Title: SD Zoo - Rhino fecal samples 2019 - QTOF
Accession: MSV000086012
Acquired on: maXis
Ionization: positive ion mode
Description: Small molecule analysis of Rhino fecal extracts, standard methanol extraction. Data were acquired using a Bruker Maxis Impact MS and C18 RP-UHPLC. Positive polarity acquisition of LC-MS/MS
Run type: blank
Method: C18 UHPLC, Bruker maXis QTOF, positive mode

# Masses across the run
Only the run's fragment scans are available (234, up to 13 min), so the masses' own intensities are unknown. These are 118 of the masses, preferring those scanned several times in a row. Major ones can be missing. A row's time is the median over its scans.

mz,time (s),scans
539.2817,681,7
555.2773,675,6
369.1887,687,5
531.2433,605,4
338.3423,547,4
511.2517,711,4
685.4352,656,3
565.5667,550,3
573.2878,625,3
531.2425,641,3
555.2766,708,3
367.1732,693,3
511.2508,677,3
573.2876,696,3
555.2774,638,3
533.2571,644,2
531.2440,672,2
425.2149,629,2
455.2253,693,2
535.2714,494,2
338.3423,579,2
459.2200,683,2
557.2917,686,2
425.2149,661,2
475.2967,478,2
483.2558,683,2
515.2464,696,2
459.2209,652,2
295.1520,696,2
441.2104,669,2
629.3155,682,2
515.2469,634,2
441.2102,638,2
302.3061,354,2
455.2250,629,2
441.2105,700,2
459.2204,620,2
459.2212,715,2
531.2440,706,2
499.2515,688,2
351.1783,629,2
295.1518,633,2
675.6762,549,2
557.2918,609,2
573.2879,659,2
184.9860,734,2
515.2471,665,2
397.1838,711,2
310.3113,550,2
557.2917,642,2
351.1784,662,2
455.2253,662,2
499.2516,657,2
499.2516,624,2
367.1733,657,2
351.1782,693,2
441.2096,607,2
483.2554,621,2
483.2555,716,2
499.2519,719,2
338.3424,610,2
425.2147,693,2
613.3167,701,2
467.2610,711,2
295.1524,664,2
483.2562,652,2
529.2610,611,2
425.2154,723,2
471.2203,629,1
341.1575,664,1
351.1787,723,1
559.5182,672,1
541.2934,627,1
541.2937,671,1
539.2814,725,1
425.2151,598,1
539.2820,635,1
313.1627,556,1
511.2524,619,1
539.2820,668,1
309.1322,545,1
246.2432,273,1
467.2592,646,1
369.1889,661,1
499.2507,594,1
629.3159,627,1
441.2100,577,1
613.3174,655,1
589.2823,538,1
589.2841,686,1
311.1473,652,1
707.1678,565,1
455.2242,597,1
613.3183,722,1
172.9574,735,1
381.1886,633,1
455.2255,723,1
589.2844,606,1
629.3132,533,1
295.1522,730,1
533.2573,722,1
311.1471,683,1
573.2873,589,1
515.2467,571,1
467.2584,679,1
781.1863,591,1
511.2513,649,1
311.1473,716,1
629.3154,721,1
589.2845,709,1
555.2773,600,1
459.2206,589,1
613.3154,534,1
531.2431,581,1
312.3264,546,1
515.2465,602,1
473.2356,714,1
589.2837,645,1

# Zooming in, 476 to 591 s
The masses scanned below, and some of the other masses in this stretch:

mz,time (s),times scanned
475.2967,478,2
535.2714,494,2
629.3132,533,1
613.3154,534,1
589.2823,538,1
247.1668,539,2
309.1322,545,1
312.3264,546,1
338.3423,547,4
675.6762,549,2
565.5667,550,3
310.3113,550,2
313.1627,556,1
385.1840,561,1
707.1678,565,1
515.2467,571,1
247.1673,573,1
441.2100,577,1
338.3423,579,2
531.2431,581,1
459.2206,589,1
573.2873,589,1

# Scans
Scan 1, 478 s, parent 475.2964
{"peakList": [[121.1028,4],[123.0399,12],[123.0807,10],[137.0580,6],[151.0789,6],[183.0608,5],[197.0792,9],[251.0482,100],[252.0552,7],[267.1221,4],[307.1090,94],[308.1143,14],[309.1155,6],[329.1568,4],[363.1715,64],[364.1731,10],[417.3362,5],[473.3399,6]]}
Ion C28H44O4P+, likely [M+H]+ of C28H43O4P; structure open.

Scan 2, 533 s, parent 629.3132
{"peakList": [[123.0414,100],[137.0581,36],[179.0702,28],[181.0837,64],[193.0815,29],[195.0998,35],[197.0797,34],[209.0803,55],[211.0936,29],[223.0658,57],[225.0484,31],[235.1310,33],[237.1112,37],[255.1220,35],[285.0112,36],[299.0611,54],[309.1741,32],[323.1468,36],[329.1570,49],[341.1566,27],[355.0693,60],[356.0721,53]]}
Likely siloxane background ion. A better scan would help confirm this.

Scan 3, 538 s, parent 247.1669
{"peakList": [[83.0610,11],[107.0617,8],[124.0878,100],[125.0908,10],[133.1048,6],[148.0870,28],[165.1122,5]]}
Best ion formula, uncertain: C12H19N6+.

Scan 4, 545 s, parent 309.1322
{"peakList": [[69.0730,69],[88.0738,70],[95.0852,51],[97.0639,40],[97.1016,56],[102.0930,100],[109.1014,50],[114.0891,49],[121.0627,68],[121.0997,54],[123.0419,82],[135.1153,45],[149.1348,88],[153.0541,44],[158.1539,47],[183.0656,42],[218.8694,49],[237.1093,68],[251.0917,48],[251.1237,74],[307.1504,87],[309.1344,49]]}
Best ion formula, uncertain: C14H22NaO6+. A better scan would help confirm this.

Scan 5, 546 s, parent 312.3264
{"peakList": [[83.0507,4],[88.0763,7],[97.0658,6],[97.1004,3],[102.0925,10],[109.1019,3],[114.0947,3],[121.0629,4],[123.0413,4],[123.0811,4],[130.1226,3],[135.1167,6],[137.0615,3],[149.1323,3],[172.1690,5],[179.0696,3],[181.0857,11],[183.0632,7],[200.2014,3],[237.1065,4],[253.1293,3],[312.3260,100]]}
Best ion formula, uncertain: C20H42NO+.

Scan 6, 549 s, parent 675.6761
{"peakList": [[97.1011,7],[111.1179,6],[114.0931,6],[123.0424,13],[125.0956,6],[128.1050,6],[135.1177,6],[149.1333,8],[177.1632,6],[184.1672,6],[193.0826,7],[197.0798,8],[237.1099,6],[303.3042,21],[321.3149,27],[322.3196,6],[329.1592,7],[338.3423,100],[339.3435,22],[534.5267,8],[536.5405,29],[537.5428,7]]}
Best ion formula, uncertain: C44H87N2O2+.

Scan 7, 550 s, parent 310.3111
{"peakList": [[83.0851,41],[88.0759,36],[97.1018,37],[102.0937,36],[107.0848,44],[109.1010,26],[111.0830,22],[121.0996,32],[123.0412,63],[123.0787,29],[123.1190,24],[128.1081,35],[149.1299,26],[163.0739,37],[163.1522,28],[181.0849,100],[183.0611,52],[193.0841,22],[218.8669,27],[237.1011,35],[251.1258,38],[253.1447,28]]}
Best ion formula, uncertain: C20H40NO+. A better scan would help confirm this. Much of the strong signal is not assigned to this ion.

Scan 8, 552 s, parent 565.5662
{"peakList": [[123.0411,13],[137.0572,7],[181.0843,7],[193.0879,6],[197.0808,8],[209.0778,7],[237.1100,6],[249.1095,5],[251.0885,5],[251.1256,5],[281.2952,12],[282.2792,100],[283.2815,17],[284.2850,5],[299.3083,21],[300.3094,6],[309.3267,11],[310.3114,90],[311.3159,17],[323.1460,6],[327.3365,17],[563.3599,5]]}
[M+H]+ of C36H72N2O2; a weak lead is N-[2-(hexadecanoylamino)ethyl]octadecanamide, CCCCCCCCCCCCCCCCCC(=O)NCCNC(=O)CCCCCCCCCCCCCCC or something close to it.

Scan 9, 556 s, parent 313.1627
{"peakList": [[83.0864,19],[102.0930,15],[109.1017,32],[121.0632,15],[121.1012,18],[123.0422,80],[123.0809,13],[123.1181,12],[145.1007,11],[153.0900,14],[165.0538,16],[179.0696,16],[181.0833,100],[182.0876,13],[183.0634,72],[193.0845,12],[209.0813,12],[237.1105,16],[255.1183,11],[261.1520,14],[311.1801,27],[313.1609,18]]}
Ion C14H26NaO6+, likely [M+Na]+ of C14H26O6; structure open.

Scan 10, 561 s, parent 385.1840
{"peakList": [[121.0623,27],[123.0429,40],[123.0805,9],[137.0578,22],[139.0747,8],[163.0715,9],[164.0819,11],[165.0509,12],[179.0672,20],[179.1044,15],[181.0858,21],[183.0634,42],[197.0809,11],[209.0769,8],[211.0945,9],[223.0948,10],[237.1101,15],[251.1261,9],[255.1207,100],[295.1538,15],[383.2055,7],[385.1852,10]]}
Best ion formula, uncertain: C17H30NaO8+.

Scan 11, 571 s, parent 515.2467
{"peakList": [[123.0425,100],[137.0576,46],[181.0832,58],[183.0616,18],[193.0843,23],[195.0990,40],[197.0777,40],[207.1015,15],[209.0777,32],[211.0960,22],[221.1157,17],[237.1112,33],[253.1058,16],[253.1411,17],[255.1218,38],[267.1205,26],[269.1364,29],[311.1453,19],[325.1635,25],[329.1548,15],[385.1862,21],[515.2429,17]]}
Best ion formula, uncertain: C23H40NaO11+. A better scan would help confirm this.

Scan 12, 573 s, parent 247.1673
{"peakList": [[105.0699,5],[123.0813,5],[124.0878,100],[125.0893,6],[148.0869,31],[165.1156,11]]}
Best ion formula, uncertain: C12H19N6+.

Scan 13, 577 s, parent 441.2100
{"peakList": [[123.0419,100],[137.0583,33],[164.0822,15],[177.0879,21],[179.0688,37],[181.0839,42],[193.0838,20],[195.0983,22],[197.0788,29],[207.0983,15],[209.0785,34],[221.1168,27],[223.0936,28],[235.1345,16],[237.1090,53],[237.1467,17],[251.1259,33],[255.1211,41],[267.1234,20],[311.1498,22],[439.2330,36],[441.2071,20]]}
Ion C20H34NaO9+, likely [M+Na]+ of C20H34O9; structure open. A better scan would help confirm this.

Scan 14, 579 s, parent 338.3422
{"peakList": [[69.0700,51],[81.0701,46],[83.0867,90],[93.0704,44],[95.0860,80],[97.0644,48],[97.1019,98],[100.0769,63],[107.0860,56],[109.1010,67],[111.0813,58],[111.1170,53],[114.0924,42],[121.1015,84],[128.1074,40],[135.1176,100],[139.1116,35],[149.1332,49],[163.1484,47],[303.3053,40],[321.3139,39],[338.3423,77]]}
Neutral losses: NH3 to 321.3139, H2O + NH3 to 303.3053. Ion C22H44NO+, likely [M+H]+ of C22H43NO; structure open.

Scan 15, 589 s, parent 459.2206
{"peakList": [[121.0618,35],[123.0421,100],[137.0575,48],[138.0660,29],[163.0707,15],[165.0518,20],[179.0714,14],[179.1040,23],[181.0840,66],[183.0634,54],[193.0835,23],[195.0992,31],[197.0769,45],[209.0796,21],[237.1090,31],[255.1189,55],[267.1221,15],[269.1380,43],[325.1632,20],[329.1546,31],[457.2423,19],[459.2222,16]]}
Best ion formula, uncertain: C20H36NaO10+. This ion alone may not settle the call.

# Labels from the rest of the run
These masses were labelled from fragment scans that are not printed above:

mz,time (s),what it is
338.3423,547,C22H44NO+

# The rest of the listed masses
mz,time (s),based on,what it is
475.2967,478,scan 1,probably C28H43O4P [M+H]+
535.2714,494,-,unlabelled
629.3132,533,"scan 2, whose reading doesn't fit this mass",unlabelled
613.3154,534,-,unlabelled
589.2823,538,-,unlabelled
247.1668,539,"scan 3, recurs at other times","tentatively C12H19N6+ (perhaps background, or a peak's tail)"
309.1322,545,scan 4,tentatively C14H22NaO6+
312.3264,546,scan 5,tentatively C20H42NO+
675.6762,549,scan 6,tentatively C44H87N2O2+
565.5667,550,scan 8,"tentatively N-[2-(hexadecanoylamino)ethyl]octadecanamide or an isomer, C36H72N2O2 [M+H]+, usually a lab contaminant"
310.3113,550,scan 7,tentatively C20H40NO+ (the spectrum may be mixed)
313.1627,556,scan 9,probably C14H26O6 [M+Na]+
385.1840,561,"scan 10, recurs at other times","tentatively C17H30NaO8+ (perhaps background, or a peak's tail)"
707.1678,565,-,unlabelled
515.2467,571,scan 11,tentatively C23H40NaO11+
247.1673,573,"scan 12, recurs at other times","tentatively C12H19N6+ (perhaps background, or a peak's tail)"
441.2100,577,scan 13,probably C20H34O9 [M+Na]+
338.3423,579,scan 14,probably C22H43NO [M+H]+
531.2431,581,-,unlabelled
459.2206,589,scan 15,tentatively C20H36NaO10+
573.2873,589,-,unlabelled